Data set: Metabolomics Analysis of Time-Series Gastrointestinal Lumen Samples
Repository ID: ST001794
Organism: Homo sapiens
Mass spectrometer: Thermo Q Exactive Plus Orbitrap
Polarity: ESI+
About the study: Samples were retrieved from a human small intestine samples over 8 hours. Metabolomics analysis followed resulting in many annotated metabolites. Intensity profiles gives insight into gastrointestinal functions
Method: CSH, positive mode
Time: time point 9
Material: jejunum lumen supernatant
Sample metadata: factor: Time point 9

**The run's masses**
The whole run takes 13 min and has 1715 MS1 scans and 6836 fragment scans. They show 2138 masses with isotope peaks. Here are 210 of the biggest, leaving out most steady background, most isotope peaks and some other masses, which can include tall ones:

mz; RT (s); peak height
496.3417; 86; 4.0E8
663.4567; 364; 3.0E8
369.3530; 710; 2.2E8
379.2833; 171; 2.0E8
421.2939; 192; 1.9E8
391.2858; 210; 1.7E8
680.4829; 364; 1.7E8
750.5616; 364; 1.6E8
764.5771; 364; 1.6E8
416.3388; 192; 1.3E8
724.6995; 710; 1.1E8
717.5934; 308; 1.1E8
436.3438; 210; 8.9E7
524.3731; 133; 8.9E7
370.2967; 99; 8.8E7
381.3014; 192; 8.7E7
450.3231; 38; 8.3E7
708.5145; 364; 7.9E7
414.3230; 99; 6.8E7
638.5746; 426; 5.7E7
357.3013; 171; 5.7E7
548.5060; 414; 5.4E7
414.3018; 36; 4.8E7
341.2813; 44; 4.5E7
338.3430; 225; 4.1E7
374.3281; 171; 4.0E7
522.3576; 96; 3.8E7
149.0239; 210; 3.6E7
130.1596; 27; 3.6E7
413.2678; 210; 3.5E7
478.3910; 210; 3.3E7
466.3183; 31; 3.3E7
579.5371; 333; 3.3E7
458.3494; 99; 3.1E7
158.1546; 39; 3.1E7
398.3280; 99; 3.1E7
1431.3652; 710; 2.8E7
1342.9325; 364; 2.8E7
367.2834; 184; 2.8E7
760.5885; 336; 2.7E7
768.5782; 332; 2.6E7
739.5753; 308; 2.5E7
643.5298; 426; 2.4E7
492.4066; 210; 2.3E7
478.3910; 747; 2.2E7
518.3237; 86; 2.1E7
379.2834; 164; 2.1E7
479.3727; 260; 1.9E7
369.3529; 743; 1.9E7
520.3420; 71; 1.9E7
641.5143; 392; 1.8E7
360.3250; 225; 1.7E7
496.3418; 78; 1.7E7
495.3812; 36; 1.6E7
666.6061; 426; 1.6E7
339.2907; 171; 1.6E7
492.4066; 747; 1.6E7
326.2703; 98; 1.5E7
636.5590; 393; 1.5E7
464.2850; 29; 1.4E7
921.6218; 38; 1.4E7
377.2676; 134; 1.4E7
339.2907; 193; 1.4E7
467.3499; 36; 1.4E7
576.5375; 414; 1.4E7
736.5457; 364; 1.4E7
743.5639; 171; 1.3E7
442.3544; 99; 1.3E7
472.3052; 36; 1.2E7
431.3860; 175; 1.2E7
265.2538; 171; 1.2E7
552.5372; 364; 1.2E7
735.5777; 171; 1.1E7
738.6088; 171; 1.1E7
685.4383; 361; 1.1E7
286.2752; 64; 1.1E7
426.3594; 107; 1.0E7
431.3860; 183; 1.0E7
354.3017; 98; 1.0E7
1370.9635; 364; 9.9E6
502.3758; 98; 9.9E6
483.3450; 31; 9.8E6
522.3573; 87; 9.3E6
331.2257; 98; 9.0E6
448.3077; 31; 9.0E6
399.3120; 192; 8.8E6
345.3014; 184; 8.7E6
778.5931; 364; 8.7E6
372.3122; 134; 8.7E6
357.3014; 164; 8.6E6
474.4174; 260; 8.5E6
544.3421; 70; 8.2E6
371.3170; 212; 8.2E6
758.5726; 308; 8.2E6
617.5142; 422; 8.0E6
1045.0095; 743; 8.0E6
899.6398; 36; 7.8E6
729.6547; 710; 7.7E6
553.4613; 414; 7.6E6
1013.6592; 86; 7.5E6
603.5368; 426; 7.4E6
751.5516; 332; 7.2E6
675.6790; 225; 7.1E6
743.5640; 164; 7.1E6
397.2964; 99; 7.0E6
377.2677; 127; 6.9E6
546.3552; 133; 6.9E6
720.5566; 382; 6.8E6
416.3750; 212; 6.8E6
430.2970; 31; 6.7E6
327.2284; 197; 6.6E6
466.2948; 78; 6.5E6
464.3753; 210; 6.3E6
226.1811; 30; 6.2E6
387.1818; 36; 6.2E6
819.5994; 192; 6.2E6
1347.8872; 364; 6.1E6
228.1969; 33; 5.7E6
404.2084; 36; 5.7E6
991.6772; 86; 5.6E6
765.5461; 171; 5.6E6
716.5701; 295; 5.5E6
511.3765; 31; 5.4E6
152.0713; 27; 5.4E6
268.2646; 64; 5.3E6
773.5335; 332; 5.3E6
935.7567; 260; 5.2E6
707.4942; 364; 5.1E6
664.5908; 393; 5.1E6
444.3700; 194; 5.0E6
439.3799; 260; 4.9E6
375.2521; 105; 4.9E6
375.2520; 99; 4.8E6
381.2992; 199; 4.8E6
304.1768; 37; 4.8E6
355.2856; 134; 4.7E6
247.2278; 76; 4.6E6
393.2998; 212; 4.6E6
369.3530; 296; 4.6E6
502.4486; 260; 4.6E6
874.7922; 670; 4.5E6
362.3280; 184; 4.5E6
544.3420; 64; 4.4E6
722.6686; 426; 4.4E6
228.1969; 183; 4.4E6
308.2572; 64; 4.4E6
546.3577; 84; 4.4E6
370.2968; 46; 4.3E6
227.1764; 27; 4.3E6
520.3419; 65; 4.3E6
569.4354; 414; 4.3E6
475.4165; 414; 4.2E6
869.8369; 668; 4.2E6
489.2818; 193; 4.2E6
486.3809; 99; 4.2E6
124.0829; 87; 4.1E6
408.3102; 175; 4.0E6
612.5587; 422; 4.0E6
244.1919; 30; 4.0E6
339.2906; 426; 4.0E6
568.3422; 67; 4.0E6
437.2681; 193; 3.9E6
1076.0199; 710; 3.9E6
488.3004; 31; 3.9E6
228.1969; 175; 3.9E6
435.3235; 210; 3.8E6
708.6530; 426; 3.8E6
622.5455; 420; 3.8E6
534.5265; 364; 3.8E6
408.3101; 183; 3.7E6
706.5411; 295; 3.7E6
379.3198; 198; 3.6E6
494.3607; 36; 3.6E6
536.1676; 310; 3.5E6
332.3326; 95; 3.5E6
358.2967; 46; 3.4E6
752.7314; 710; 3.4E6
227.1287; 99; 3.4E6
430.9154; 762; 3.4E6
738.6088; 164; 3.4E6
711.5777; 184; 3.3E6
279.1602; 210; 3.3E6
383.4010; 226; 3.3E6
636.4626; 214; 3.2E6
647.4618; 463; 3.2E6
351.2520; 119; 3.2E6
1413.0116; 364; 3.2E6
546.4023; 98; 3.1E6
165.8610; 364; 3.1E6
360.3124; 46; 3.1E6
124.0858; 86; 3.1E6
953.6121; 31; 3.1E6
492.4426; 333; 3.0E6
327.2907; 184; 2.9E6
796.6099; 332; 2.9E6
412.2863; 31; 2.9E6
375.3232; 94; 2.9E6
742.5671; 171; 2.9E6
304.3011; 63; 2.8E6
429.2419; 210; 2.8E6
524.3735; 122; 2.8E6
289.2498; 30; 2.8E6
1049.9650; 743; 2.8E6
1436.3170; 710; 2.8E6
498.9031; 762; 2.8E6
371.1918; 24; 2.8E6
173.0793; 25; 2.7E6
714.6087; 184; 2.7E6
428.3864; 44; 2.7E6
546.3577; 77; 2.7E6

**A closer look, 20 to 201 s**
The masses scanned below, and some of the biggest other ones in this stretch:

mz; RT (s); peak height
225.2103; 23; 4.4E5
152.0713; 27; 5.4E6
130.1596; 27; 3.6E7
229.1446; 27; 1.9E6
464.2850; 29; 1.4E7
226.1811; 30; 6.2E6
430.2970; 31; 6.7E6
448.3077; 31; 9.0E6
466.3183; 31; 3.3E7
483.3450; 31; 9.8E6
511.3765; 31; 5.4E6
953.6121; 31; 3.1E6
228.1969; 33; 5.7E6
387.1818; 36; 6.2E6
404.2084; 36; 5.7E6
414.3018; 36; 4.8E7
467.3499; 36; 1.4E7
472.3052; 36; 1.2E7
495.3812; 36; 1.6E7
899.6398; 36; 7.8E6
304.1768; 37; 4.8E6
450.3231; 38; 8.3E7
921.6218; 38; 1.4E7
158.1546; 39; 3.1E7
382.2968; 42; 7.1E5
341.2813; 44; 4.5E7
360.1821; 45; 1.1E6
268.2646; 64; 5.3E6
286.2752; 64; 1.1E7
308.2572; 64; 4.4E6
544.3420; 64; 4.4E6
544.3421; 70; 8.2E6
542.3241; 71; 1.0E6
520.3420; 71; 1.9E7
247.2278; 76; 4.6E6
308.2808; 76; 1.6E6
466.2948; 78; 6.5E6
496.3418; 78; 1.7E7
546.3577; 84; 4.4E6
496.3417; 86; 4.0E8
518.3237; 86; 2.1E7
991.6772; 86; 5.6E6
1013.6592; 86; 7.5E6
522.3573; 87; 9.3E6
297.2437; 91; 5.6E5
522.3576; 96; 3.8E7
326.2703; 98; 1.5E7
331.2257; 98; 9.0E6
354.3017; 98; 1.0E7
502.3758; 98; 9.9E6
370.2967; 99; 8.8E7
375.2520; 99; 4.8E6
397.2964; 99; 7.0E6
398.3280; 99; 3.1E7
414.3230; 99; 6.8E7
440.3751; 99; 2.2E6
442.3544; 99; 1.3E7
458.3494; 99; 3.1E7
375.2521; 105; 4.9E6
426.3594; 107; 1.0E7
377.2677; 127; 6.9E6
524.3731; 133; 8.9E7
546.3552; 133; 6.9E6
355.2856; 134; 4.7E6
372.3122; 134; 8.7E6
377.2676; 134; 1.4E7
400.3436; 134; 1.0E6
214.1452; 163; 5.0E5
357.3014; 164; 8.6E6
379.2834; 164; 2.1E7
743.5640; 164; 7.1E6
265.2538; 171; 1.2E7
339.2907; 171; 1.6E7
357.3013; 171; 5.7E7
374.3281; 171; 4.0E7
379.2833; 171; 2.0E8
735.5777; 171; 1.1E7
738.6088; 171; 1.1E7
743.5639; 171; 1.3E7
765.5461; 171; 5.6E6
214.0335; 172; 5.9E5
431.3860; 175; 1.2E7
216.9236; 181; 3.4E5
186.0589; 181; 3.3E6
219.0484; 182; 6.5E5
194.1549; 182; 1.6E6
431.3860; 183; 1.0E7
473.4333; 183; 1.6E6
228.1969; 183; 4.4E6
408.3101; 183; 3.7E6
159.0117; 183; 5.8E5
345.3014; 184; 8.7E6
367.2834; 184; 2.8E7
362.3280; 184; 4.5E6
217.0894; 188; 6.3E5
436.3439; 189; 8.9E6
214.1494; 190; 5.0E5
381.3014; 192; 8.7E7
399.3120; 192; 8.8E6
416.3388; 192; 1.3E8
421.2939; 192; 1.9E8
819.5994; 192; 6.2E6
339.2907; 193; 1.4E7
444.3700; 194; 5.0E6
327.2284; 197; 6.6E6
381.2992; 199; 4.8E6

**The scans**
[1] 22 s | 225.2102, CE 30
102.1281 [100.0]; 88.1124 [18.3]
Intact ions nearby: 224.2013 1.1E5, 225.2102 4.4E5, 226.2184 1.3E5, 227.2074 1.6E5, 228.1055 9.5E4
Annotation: Formula: undetermined. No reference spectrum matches.

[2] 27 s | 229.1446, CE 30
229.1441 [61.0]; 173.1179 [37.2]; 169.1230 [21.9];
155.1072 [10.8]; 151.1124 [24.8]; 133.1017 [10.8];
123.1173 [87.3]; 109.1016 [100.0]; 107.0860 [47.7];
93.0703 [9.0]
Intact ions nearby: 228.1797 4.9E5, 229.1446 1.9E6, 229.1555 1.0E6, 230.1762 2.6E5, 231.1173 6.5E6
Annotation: Ion C12H21O4+, likely [M+H]+ of C12H20O4; structure open. Confidence 0.80.
Fragment ions:
  93.0703: C7H9+ loss of C5H12O4
  107.0860: C8H11+ loss of C4H10O4
  109.1016: C8H13+ loss of C4H8O4
  123.1173: C9H15+ loss of C3H6O4
  133.1017: C10H13+
  151.1124: C10H15O+ loss of C2H6O3
  155.1072: C9H15O2+ loss of C3H6O2
  169.1230: C10H17O2+ loss of C2H4O2
  173.1179: C9H17O3+ loss of C3H4O
  229.1441: C12H21O4+ precursor

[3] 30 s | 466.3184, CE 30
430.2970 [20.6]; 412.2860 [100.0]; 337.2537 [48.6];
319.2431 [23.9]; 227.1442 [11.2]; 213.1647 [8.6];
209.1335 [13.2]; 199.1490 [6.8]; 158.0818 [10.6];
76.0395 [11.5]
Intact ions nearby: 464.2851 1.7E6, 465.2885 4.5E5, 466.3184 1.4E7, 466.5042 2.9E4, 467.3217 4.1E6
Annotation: glycocholic acid, C26H43NO6, [M+H]+, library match (level 2). SMILES CC(CCC(=O)NCC(=O)O)C1CCC2C3C(O)CC4CC(O)CCC4(C)C3CC(O)C12C. Class: Lipids and lipid-like molecules > Steroids and steroid derivatives.
Fragment ions:
  76.0395: C2H6NO2+
  158.0818: C7H12NO3+ from *C(C)CCC(=O)NCC(=O)O
  199.1490: C15H19+
  209.1335: C16H17+
  213.1647: C16H21+
  227.1442: C16H19O+
  319.2431: C24H31+
  337.2537: C24H33O+
  412.2860: C26H38NO3+ loss of 3 H2O
  430.2970: C26H40NO4+ loss of 2 H2O

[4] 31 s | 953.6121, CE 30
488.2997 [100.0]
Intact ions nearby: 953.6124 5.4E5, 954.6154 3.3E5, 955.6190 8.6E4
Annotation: Appears at about the same time as scan 3, and the two masses fit one molecule, C26H43NO6, as [M+H]+ there and [2M+Na]+ here. Likely glycocholic acid, CC(CCC(=O)NCC(=O)O)C1CCC2C3C(O)CC4CC(O)CCC4(C)C3CC(O)C12C or a close isomer (C26H43NO6, [2M+Na]+). Confidence 0.83. Class: Steroids and steroid derivatives. This ion alone may not settle the call.
Fragment ions:
  488.2997: C26H43NNaO6+

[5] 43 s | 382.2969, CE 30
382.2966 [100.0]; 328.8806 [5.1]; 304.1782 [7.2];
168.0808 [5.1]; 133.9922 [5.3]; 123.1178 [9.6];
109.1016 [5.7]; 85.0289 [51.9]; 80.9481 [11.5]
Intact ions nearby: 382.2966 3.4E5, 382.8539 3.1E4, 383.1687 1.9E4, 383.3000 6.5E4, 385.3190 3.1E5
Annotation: Best ion formula, uncertain: C22H40NO4+. Confidence 0.70.
Fragment ions:
  85.0289: C4H5O2+
  109.1016: C8H13+
  123.1178: C9H15+
  168.0808: C12H10N+
  382.2966: C22H40NO4+ precursor

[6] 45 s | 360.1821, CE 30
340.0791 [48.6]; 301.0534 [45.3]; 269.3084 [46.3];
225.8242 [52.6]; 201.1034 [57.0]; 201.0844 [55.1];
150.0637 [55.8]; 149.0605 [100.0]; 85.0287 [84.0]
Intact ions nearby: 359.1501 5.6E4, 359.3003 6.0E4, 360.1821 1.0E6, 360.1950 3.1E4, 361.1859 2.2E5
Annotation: Best ion formula, uncertain: C20H26NO5+. Some main peaks are unassigned, so the spectrum may be mixed.

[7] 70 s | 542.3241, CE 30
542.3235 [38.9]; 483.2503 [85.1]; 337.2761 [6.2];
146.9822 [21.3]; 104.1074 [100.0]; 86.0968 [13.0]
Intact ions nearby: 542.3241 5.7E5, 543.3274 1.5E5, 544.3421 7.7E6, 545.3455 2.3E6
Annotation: Ion C26H50NNaO7P+, likely [M+Na]+ of C26H50NO7P; structure open. Confidence 0.95. Class: Glycerophospholipids.
Fragment ions:
  86.0968: C5H12N+
  104.1074: C5H14NO+
  146.9822: C2H5NaO4P+
  483.2503: C23H41NaO7P+ loss of C3H9N
  542.3235: C26H50NNaO7P+ precursor

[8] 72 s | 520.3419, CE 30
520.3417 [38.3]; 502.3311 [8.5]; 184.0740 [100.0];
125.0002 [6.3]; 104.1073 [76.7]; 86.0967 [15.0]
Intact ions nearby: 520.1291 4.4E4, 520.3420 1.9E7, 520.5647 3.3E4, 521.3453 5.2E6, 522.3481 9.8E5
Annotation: Appears at about the same time as scan 7, and together they fit one molecule, C26H50NO7P, as [M+Na]+ there and [M+H]+ here. Lipid: LPC 18:2 (C26H50NO7P, [M+H]+).
Fragment ions:
  86.0967: C5H12N+
  104.1073: C5H14NO+
  125.0002: C2H6O4P+
  184.0740: C5H15NO4P+
  502.3311: C26H49NO6P+ loss of H2O
  520.3417: C26H51NO7P+ precursor

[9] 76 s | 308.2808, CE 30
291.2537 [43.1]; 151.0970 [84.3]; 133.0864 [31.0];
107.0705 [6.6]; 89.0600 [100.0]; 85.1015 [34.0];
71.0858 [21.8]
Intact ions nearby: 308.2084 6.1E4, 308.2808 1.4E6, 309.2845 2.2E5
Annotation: Tentatively 2-[2-(2-decoxyethoxy)ethoxy]ethanol, CCCCCCCCCCOCCOCCOCCO or a related isomer (C16H34O4, [M+NH4]+). Confidence 0.56. Class: Organooxygen compounds.
Fragment ions:
  71.0858: C5H11+
  85.1015: C6H13+
  107.0705: C4H11O3+
  151.0970: C6H15O4+ loss of C10H23N
  291.2537: C16H35O4+ loss of NH3

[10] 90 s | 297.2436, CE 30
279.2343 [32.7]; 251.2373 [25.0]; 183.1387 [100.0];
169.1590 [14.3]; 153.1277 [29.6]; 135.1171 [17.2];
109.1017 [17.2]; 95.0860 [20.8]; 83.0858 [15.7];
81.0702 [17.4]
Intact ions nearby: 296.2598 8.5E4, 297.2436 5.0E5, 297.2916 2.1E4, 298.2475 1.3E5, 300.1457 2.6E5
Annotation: Ion C18H33O3+, likely [M+H]+ of C18H32O3; structure open. Confidence 0.81.
Fragment ions:
  81.0702: C6H9+
  83.0858: C6H11+
  95.0860: C7H11+
  109.1017: C8H13+ loss of C10H20O3
  135.1171: C10H15+ loss of C8H18O3
  153.1277: C10H17O+ loss of C8H16O2
  169.1590: C11H21O+ loss of C7H12O2
  183.1387: C11H19O2+ loss of C7H14O
  251.2373: C17H31O+ loss of CH2O2

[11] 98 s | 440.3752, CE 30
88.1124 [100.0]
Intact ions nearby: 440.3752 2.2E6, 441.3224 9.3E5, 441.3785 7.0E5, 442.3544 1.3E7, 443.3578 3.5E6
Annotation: Best ion formula, uncertain: C26H50NO4+. Confidence 0.68.
Fragment ions:
  88.1124: C5H14N+

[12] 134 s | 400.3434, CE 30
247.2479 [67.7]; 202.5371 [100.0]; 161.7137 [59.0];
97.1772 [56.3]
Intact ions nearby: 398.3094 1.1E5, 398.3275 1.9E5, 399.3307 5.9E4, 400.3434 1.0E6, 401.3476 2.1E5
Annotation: Best ion formula, uncertain: C23H46NO4+. A better scan would help confirm this. Some main peaks are unassigned, so the spectrum may be mixed.

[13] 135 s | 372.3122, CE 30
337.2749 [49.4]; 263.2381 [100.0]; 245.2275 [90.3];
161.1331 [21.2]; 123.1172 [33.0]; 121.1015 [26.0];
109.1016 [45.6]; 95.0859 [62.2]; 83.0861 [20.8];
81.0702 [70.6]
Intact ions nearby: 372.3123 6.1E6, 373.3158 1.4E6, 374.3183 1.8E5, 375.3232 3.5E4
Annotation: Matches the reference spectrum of MG 18:2: C21H38O4, ion [M+NH4]+.
Fragment ions:
  81.0702: C6H9+
  83.0861: C6H11+
  95.0859: C7H11+
  109.1016: C8H13+
  121.1015: C9H13+
  123.1172: C9H15+
  161.1331: C12H17+
  245.2275: C18H29+
  263.2381: C18H31O+
  337.2749: C21H37O3+ loss of H2O + NH3

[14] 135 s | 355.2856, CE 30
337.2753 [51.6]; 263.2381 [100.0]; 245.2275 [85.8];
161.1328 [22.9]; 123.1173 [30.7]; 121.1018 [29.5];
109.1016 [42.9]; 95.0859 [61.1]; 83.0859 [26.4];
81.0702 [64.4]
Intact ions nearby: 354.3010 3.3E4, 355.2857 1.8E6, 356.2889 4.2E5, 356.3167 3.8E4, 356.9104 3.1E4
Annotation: Appears at about the same time as scan 13, and the two masses fit one molecule, C21H38O4, as [M+NH4]+ there and [M+H]+ here. So this ion is probably C21H39O4+.
Fragment ions:
  81.0702: C6H9+
  83.0859: C6H11+
  95.0859: C7H11+
  109.1016: C8H13+
  121.1018: C9H13+
  123.1173: C9H15+
  161.1328: C12H17+
  245.2275: C18H29+
  263.2381: C18H31O+ loss of C3H8O3
  337.2753: C21H37O3+ loss of H2O

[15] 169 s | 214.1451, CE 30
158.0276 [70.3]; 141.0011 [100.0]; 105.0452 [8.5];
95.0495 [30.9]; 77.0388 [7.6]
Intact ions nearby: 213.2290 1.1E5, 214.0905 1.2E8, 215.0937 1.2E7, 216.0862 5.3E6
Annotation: Fragments with one fitting formula: 95.0495 C6H7O+. Formula: undetermined. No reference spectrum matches. The spectrum may be mixed.

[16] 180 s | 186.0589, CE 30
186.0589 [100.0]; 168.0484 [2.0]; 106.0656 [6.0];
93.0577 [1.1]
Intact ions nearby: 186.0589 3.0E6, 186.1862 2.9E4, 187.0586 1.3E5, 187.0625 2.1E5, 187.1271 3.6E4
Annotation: Best ion formula, uncertain: C8H12NO2S+. The call may need more than this one scan. Confidence 0.77.
Fragment ions:
  93.0577: C6H7N+•
  106.0656: C7H8N+ loss of CH4O2S
  168.0484: C8H10NOS+ loss of H2O
  186.0589: C8H12NO2S+ precursor

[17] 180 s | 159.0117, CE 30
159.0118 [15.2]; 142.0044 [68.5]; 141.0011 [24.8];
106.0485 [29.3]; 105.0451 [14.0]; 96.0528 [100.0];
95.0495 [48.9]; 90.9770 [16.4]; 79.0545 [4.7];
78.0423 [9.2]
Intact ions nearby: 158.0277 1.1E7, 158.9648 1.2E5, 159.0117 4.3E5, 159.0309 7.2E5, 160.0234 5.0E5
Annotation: Ion formula C6H7O3S+; adduct and structure open. Some main peaks are unassigned, so the spectrum may be mixed. The spectrum may be mixed.

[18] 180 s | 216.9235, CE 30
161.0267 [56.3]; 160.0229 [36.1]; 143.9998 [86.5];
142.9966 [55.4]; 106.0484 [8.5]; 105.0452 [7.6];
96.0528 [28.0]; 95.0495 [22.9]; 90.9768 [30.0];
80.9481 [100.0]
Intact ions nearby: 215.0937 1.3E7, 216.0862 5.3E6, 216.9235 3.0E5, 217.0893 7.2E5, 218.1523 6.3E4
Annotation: Likely salt cluster ion: C2O2ClF3Na3+. Confidence 0.97. The spectrum may be mixed.

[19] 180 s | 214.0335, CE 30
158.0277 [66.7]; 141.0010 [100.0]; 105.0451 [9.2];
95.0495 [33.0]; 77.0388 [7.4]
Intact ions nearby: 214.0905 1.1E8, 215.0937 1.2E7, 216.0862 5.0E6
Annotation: Formula: undetermined. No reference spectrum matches. The spectrum may be mixed.

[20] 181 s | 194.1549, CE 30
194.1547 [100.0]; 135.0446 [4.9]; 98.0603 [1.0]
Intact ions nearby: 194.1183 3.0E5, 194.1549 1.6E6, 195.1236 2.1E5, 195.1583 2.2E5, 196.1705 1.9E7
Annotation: Ion formula C12H20NO+; adduct and structure open. May be an in-source fragment.

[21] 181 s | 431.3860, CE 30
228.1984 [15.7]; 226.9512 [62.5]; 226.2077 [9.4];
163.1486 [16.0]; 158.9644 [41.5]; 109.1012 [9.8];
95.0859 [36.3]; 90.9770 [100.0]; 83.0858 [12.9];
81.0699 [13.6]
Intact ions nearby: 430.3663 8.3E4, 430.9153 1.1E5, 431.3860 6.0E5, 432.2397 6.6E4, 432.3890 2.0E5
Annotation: Fragments with one fitting formula: 163.1486 C12H19+, 109.1012 C8H13+, 95.0859 C7H11+, 83.0858 C6H11+, 81.0699 C6H9+. Formula: undetermined. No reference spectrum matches.

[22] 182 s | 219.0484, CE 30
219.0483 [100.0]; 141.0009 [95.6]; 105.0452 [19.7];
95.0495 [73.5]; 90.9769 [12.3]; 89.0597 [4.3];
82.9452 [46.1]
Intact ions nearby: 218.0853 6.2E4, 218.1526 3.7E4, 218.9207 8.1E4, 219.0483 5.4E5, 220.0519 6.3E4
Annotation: Likely Diphenylsulfone, O=S(=O)(c1ccccc1)c1ccccc1 (C12H10O2S, [M+H]+). Confidence 0.86. Class: Benzene and substituted derivatives.
Fragment ions:
  95.0495: C6H7O+ loss of C6H4OS
  141.0009: C6H5O2S+ from *S(=O)(=O)c1ccccc1
  219.0483: C12H11O2S+ precursor
Ranked candidates for C12H10O2S [M+H]+:
  0.86 Diphenylsulfone, O=S(=O)(c1ccccc1)c1ccccc1
  0.14 not listed

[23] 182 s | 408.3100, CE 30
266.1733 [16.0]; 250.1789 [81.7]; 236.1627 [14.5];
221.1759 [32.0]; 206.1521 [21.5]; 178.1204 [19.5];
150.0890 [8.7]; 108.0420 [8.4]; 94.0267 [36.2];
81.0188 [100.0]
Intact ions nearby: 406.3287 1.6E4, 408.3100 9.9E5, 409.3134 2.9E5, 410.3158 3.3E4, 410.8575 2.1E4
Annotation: Tentative formulas, best first: C22H43NNaO4+ 0.10. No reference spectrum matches.

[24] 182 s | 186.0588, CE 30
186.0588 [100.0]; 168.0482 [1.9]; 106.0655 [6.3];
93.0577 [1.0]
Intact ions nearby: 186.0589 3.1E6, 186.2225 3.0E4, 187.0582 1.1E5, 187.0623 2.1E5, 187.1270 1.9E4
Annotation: Best ion formula, uncertain: C8H12NO2S+. The call may need more than this one scan. Confidence 0.72.
Fragment ions:
  93.0577: C6H7N+•
  106.0655: C7H8N+ loss of CH4O2S
  168.0482: C8H10NOS+ loss of H2O
  186.0588: C8H12NO2S+ precursor

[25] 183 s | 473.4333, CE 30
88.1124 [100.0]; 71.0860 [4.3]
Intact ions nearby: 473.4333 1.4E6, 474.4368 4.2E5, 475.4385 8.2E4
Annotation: Tentative formulas, best first: C27H57N2O4+ 0.87. Assuming C27H57N2O4+: assigned ions: 88.1124 C5H14N+, 71.0860 C5H11+. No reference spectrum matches.

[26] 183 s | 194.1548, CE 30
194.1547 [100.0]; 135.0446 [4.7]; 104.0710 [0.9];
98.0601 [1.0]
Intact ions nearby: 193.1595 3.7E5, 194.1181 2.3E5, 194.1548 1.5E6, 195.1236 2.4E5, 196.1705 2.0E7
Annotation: Ion formula C12H20NO+; adduct and structure open. May be an in-source fragment.

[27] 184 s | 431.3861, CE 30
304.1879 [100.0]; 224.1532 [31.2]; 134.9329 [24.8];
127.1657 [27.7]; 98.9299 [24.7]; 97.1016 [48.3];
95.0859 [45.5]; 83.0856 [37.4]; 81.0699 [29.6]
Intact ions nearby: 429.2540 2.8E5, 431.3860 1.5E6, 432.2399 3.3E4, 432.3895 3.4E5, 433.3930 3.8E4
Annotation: Fragments with one fitting formula: 97.1016 C7H13+, 95.0859 C7H11+, 83.0856 C6H11+, 81.0699 C6H9+. Formula: undetermined. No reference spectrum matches.

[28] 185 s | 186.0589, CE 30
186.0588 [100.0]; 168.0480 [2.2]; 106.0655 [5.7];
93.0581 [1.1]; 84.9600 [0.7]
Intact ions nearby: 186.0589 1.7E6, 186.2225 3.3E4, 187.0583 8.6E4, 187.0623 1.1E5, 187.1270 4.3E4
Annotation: Best ion formula, uncertain: C8H12NO2S+. The call may need more than this one scan. Confidence 0.84.
Fragment ions:
  93.0581: C6H7N+•
  106.0655: C7H8N+ loss of CH4O2S
  168.0480: C8H10NOS+ loss of H2O
  186.0588: C8H12NO2S+ precursor

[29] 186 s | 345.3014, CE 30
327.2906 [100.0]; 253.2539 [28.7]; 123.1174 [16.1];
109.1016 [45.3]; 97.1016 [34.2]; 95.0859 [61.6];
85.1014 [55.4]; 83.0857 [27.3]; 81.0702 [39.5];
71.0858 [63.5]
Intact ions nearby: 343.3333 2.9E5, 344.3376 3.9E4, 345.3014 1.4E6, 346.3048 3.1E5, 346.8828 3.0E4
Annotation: Likely the lipid MG 17:0 (C20H40O4, [M+H]+). Confidence 0.76.
Fragment ions:
  71.0858: C5H11+
  81.0702: C6H9+
  83.0857: C6H11+
  85.1014: C6H13+
  95.0859: C7H11+
  97.1016: C7H13+
  109.1016: C8H13+
  123.1174: C9H15+
  253.2539: C17H33O+ loss of C3H8O3
  327.2906: C20H39O3+ loss of H2O

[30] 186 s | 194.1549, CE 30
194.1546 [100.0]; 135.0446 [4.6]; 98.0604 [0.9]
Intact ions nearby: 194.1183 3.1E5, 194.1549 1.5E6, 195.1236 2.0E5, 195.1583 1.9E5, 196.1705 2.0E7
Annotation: Ion formula C12H20NO+; adduct and structure open. May be an in-source fragment.

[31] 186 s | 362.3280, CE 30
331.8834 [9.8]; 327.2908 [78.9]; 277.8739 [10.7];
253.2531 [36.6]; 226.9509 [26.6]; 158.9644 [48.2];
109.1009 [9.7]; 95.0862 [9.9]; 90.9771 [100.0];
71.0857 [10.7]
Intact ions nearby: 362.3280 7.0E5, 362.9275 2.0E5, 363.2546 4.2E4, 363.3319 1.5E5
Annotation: Appears at about the same time as scan 29, and together they fit one molecule, C20H40O4, as [M+H]+ there and [M+NH4]+ here. So this ion is probably C20H44NO4+.

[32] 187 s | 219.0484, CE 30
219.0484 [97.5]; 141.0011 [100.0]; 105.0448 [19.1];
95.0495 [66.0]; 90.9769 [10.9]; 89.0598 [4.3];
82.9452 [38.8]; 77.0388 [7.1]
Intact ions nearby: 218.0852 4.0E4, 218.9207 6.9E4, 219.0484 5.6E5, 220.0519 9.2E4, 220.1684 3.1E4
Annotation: Likely Diphenylsulfone, O=S(=O)(c1ccccc1)c1ccccc1 (C12H10O2S, [M+H]+). Confidence 0.87.
Fragment ions:
  77.0388: C6H5+ phenyl
  95.0495: C6H7O+ loss of C6H4OS
  141.0011: C6H5O2S+ from *S(=O)(=O)c1ccccc1
  219.0484: C12H11O2S+ precursor
Ranked candidates for C12H10O2S [M+H]+:
  0.87 Diphenylsulfone, O=S(=O)(c1ccccc1)c1ccccc1
  0.13 not listed

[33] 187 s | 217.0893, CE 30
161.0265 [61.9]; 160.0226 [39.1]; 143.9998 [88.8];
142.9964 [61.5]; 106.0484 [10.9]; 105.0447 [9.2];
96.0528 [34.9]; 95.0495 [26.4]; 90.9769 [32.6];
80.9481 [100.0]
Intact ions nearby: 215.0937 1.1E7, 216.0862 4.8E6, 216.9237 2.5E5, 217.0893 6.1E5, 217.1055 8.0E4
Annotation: Precursor loses C4H8 to 161.0265. Fragments with one fitting formula: 95.0495 C6H7O+. Formula: undetermined. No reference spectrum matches.

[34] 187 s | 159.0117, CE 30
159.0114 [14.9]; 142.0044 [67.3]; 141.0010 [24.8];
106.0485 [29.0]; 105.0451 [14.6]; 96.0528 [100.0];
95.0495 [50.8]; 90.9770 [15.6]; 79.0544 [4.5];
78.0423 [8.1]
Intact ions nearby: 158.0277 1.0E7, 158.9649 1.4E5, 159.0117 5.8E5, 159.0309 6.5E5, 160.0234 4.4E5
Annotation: Ion formula C6H7O3S+; adduct and structure open. Some main peaks are unassigned, so the spectrum may be mixed. The spectrum may be mixed.

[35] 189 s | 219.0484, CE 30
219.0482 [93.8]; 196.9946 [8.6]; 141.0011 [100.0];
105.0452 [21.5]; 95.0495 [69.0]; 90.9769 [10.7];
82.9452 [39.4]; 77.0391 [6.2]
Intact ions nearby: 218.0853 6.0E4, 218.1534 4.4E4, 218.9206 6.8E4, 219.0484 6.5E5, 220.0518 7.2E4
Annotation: Likely Diphenylsulfone, O=S(=O)(c1ccccc1)c1ccccc1 (C12H10O2S, [M+H]+). Confidence 0.87. Class: Benzene and substituted derivatives.
Fragment ions:
  77.0391: C6H5+ phenyl
  95.0495: C6H7O+ loss of C6H4OS
  141.0011: C6H5O2S+ from *S(=O)(=O)c1ccccc1
  219.0482: C12H11O2S+ precursor
Ranked candidates for C12H10O2S [M+H]+:
  0.87 Diphenylsulfone, O=S(=O)(c1ccccc1)c1ccccc1
  0.13 not listed

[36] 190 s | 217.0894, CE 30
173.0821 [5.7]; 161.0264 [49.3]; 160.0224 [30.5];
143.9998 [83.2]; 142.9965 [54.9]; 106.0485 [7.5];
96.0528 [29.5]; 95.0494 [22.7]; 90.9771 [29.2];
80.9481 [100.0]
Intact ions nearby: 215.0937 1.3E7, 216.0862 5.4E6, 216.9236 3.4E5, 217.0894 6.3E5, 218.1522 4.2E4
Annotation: Precursor loses C4H8 to 161.0264. Fragments with one fitting formula: 95.0494 C6H7O+. Formula: undetermined. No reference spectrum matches.

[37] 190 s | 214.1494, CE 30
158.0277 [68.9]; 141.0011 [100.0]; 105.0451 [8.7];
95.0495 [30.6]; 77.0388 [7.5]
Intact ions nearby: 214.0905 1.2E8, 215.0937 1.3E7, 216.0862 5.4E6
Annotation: Formula: undetermined. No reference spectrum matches. The spectrum may be mixed.

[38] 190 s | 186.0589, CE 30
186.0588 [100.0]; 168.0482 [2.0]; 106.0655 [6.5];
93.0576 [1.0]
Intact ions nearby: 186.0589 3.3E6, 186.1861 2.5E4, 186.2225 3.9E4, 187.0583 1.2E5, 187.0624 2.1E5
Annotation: Best ion formula, uncertain: C8H12NO2S+. The call may need more than this one scan. Confidence 0.74.
Fragment ions:
  93.0576: C6H7N+•
  106.0655: C7H8N+ loss of CH4O2S
  168.0482: C8H10NOS+ loss of H2O
  186.0588: C8H12NO2S+ precursor

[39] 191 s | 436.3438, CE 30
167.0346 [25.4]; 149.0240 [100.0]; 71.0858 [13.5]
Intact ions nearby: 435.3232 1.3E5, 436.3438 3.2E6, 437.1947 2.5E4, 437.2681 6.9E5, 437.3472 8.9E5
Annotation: Ion C26H46NO4+, likely [M+NH4]+ of C26H42O4; structure open. Confidence 0.93. Class: Benzene and substituted derivatives.
Fragment ions:
  71.0858: C5H11+
  149.0240: C8H5O3+
  167.0346: C8H7O4+
Ranked candidates for C26H42O4 [M+NH4]+:
  0.11 Dinonyl phthalate, CCCCCCCCCOC(=O)c1ccccc1C(=O)OCCCCCCCCC
  0.05 Octyl decyl phthalate, CCCCCCCCCCOC(=O)c1ccccc1C(=O)OCCCCCCCC
  0.04 1-O-heptyl 2-O-undecyl benzene-1,2-dicarboxylate, CCCCCCCCCCCOC(=O)c1ccccc1C(=O)OCCCCCCC
  0.03 bis(2-ethylheptyl) benzene-1,2-dicarboxylate, CCCCCC(CC)COC(=O)c1ccccc1C(=O)OCC(CC)CCCCC
  0.77 not listed

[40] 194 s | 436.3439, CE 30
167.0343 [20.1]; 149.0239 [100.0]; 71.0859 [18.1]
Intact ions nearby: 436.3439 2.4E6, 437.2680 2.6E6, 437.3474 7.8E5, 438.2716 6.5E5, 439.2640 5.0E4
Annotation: Ion C26H46NO4+, likely [M+NH4]+ of C26H42O4; structure open. Confidence 0.93. Class: Benzene and substituted derivatives.
Fragment ions:
  71.0859: C5H11+
  149.0239: C8H5O3+
  167.0343: C8H7O4+
Ranked candidates for C26H42O4 [M+NH4]+:
  0.11 Dinonyl phthalate, CCCCCCCCCOC(=O)c1ccccc1C(=O)OCCCCCCCCC
  0.05 Octyl decyl phthalate, CCCCCCCCCCOC(=O)c1ccccc1C(=O)OCCCCCCCC
  0.04 1-O-heptyl 2-O-undecyl benzene-1,2-dicarboxylate, CCCCCCCCCCCOC(=O)c1ccccc1C(=O)OCCCCCCC
  0.03 bis(2-ethylheptyl) benzene-1,2-dicarboxylate, CCCCCC(CC)COC(=O)c1ccccc1C(=O)OCC(CC)CCCCC
  0.77 not listed

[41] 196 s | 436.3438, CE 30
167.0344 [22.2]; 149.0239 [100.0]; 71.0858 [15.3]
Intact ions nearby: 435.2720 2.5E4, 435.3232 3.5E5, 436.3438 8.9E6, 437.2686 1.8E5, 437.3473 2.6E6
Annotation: Ion C26H46NO4+, likely [M+NH4]+ of C26H42O4; structure open. Confidence 0.93. Class: Benzene and substituted derivatives.
Fragment ions:
  71.0858: C5H11+
  149.0239: C8H5O3+
  167.0344: C8H7O4+
Ranked candidates for C26H42O4 [M+NH4]+:
  0.11 Dinonyl phthalate, CCCCCCCCCOC(=O)c1ccccc1C(=O)OCCCCCCCCC
  0.05 Octyl decyl phthalate, CCCCCCCCCCOC(=O)c1ccccc1C(=O)OCCCCCCCC
  0.04 1-O-heptyl 2-O-undecyl benzene-1,2-dicarboxylate, CCCCCCCCCCCOC(=O)c1ccccc1C(=O)OCCCCCCC
  0.03 bis(2-ethylheptyl) benzene-1,2-dicarboxylate, CCCCCC(CC)COC(=O)c1ccccc1C(=O)OCC(CC)CCCCC
  0.77 not listed

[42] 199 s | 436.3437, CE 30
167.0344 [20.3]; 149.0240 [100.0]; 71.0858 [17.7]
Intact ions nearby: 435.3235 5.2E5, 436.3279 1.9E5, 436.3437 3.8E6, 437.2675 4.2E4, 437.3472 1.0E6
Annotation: Ion C26H46NO4+, likely [M+NH4]+ of C26H42O4; structure open. Confidence 0.93. Class: Benzene and substituted derivatives.
Fragment ions:
  71.0858: C5H11+
  149.0240: C8H5O3+
  167.0344: C8H7O4+
Ranked candidates for C26H42O4 [M+NH4]+:
  0.11 Dinonyl phthalate, CCCCCCCCCOC(=O)c1ccccc1C(=O)OCCCCCCCCC
  0.05 Octyl decyl phthalate, CCCCCCCCCCOC(=O)c1ccccc1C(=O)OCCCCCCCC
  0.04 1-O-heptyl 2-O-undecyl benzene-1,2-dicarboxylate, CCCCCCCCCCCOC(=O)c1ccccc1C(=O)OCCCCCCC
  0.03 bis(2-ethylheptyl) benzene-1,2-dicarboxylate, CCCCCC(CC)COC(=O)c1ccccc1C(=O)OCC(CC)CCCCC
  0.77 not listed

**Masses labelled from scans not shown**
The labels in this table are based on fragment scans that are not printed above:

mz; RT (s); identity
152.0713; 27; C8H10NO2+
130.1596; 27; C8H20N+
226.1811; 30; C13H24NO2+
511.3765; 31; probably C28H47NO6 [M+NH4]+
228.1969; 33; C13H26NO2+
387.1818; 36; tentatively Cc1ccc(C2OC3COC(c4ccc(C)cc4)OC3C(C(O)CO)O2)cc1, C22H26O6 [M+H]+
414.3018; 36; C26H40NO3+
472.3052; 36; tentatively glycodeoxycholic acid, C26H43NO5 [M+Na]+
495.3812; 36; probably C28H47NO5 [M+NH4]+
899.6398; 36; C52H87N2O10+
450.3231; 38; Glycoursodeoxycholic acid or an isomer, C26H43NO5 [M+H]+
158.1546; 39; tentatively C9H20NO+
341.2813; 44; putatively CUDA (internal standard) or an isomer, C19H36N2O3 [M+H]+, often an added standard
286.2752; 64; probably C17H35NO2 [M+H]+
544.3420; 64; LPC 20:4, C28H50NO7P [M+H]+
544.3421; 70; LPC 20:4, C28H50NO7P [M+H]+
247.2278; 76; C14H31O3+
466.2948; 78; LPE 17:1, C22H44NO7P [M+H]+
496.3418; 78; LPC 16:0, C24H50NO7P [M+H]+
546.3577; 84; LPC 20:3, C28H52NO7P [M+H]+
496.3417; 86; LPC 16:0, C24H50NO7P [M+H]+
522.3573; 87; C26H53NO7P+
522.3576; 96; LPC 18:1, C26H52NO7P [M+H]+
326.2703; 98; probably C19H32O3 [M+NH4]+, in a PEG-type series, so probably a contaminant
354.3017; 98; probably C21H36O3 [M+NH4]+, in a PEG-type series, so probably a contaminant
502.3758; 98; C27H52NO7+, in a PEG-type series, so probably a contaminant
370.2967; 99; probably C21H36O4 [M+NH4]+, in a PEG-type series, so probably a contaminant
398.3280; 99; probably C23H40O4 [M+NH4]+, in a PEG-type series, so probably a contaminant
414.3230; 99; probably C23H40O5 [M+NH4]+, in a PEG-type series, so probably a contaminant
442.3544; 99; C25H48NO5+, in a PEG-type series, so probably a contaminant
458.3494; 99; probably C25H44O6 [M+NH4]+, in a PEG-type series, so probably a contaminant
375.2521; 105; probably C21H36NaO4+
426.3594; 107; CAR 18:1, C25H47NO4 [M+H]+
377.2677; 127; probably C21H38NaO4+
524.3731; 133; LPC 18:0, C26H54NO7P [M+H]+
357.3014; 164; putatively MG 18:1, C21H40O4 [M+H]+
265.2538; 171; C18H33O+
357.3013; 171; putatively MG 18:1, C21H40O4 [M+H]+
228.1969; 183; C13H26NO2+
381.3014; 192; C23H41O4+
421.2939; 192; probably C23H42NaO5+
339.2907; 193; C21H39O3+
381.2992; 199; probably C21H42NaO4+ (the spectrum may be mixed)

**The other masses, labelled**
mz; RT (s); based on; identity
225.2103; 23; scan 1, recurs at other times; not assigned (perhaps background, or a peak's tail)
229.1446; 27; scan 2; probably C12H20O4 [M+H]+
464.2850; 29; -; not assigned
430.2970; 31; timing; probably [M+H-2H2O]+ of the molecule that gives 466.3183 (putatively glycocholic acid)
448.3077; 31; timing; probably [M+H-H2O]+ of the molecule that gives 466.3183 (putatively glycocholic acid)
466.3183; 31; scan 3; putatively glycocholic acid, C26H43NO6 [M+H]+
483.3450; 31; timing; probably [M+NH4]+ of the molecule that gives 466.3183 (putatively glycocholic acid)
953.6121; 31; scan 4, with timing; probably [2M+Na]+ of the molecule that gives 466.3183 (putatively glycocholic acid)
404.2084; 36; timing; probably [M+NH4]+ of the molecule that gives 387.1818 (C22H26O6)
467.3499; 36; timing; probably [M+NH4]+ of the molecule that gives 472.3052 (tentatively glycodeoxycholic acid)
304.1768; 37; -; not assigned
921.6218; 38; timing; probably [2M+Na]+ of the molecule that gives 450.3231 (Glycoursodeoxycholic acid or an isomer)
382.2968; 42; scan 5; tentatively C22H40NO4+
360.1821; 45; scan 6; tentatively C20H26NO5+ (the spectrum may be mixed)
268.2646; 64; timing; probably [M+H-H2O]+ of the molecule that gives 286.2752 (C17H35NO2)
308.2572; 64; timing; probably [M+Na]+ of the molecule that gives 286.2752 (C17H35NO2)
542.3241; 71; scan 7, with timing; probably [M+Na]+ of the molecule that gives 520.3420 (LPC 18:2)
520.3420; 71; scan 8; LPC 18:2, C26H50NO7P [M+H]+
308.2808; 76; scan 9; tentatively 2-[2-(2-decoxyethoxy)ethoxy]ethanol or an isomer, C16H34O4 [M+NH4]+, usually a lab contaminant
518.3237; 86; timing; probably [M+Na]+ of the molecule that gives 496.3417 (LPC 16:0)
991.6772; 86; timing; probably [2M+H]+ of the molecule that gives 496.3417 (LPC 16:0)
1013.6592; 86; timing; probably [2M+Na]+ of the molecule that gives 496.3417 (LPC 16:0)
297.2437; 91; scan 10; probably C18H32O3 [M+H]+
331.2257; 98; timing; probably [M+Na]+ of the molecule that gives 326.2703 (C19H32O3), in a PEG-type series, so probably a contaminant
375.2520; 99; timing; probably [M+Na]+ of the molecule that gives 370.2967 (C21H36O4), in a PEG-type series, so probably a contaminant
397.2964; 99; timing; probably [M+H]+ of the molecule that gives 414.3230 (C23H40O5), in a PEG-type series, so probably a contaminant
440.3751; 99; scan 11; tentatively C26H50NO4+
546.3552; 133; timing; probably [M+Na]+ of the molecule that gives 524.3731 (LPC 18:0)
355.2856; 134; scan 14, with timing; probably [M+H]+ of the molecule that gives 372.3122 (putatively MG 18:2)
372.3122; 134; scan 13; putatively MG 18:2, C21H38O4 [M+NH4]+
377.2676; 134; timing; probably [M+Na]+ of the molecule that gives 372.3122 (putatively MG 18:2)
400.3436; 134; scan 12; tentatively C23H46NO4+ (the spectrum may be mixed)
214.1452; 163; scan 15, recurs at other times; not assigned (perhaps background, or a peak's tail)
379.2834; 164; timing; probably [M+Na]+ of the molecule that gives 357.3014 (putatively MG 18:1)
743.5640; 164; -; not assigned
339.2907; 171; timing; probably [M+H-H2O]+ of the molecule that gives 357.3013 (putatively MG 18:1)
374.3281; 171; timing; probably [M+NH4]+ of the molecule that gives 357.3013 (putatively MG 18:1)
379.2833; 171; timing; probably [M+Na]+ of the molecule that gives 357.3013 (putatively MG 18:1)
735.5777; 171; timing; probably [2M+Na]+ of the molecule that gives 357.3013 (putatively MG 18:1)
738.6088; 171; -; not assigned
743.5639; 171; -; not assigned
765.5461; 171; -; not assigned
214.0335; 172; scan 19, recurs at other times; not assigned (perhaps background, or a peak's tail)
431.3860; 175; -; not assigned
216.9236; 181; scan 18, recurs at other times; probably a salt cluster ion (perhaps background, or a peak's tail)
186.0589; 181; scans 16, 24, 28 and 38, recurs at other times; tentatively C8H12NO2S+ (perhaps background, or a peak's tail)
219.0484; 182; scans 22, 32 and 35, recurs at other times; likely Diphenylsulfone, C12H10O2S [M+H]+, usually a lab contaminant (perhaps background, or a peak's tail)
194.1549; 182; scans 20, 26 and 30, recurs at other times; probably C12H20NO+ (perhaps background, or a peak's tail)
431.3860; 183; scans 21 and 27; not assigned
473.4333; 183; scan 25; not assigned
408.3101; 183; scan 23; not assigned
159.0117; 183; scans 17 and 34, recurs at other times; probably C6H7O3S+ (the spectrum may be mixed) (perhaps background, or a peak's tail)
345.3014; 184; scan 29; likely MG 17:0, C20H40O4 [M+H]+
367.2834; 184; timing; probably [M+Na]+ of the molecule that gives 345.3014 (likely MG 17:0)
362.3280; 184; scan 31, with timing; probably [M+NH4]+ of the molecule that gives 345.3014 (likely MG 17:0)
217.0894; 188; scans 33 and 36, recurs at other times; not assigned (perhaps background, or a peak's tail)
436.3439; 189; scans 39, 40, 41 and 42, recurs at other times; probably C26H42O4 [M+NH4]+ (perhaps background, or a peak's tail)
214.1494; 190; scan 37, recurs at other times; not assigned (perhaps background, or a peak's tail)
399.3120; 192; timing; probably [M+H]+ of the molecule that gives 421.2939 (C23H42O5)
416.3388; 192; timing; probably [M+NH4]+ of the molecule that gives 421.2939 (C23H42O5)
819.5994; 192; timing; probably [2M+Na]+ of the molecule that gives 421.2939 (C23H42O5)
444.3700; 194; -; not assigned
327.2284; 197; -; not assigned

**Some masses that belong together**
- At 31 s, 5 masses probably come from one molecule, putatively glycocholic acid (C26H43NO6): 466.3183 [M+H]+, 483.3450 [M+NH4]+, 448.3077 [M+H-H2O]+, 430.2970 [M+H-2H2O]+ and 953.6121 [2M+Na]+.
- At 36 s, 2 masses probably come from one molecule, tentatively Cc1ccc(C2OC3COC(c4ccc(C)cc4)OC3C(C(O)CO)O2)cc1 (C22H26O6): 387.1818 [M+H]+ and 404.2084 [M+NH4]+.
- At 36 s, 2 masses probably come from one molecule, tentatively glycodeoxycholic acid (C26H43NO5): 472.3052 [M+Na]+ and 467.3499 [M+NH4]+.
- At 38 s, 2 masses probably come from one molecule, Glycoursodeoxycholic acid or an isomer (C26H43NO5): 450.3231 [M+H]+ and 921.6218 [2M+Na]+.
- At 64 s, 3 masses probably come from one molecule, C17H35NO2: 286.2752 [M+H]+, 308.2572 [M+Na]+ and 268.2646 [M+H-H2O]+.
- At 71 s, 2 masses probably come from one molecule, LPC 18:2 (C26H50NO7P): 520.3420 [M+H]+ and 542.3241 [M+Na]+.
- At 86 s, 4 masses probably come from one molecule, LPC 16:0 (C24H50NO7P): 496.3417 [M+H]+, 518.3237 [M+Na]+, 991.6772 [2M+H]+ and 1013.6592 [2M+Na]+.
- At 98 s, 2 masses probably come from one molecule, C19H32O3, in a PEG-type series, so probably a contaminant: 326.2703 [M+NH4]+ and 331.2257 [M+Na]+.
- At 99 s, 2 masses probably come from one molecule, C21H36O4, in a PEG-type series, so probably a contaminant: 370.2967 [M+NH4]+ and 375.2520 [M+Na]+.
- At 99 s, 2 masses probably come from one molecule, C23H40O5, in a PEG-type series, so probably a contaminant: 414.3230 [M+NH4]+ and 397.2964 [M+H]+.
- At 133 s, 2 masses probably come from one molecule, LPC 18:0 (C26H54NO7P): 524.3731 [M+H]+ and 546.3552 [M+Na]+.
- At 134 s, 3 masses probably come from one molecule, putatively MG 18:2 (C21H38O4): 372.3122 [M+NH4]+, 355.2856 [M+H]+ and 377.2676 [M+Na]+.
- At 164 s, 2 masses probably come from one molecule, putatively MG 18:1 (C21H40O4): 357.3014 [M+H]+ and 379.2834 [M+Na]+.
- At 171 s, 5 masses probably come from one molecule, putatively MG 18:1 (C21H40O4): 357.3013 [M+H]+, 379.2833 [M+Na]+, 374.3281 [M+NH4]+, 339.2907 [M+H-H2O]+ and 735.5777 [2M+Na]+.
- At 184 s, 3 masses probably come from one molecule, likely MG 17:0 (C20H40O4): 345.3014 [M+H]+, 367.2834 [M+Na]+ and 362.3280 [M+NH4]+.
- At 192 s, 4 masses probably come from one molecule, C23H42O5: 421.2939 [M+Na]+, 399.3120 [M+H]+, 416.3388 [M+NH4]+ and 819.5994 [2M+Na]+.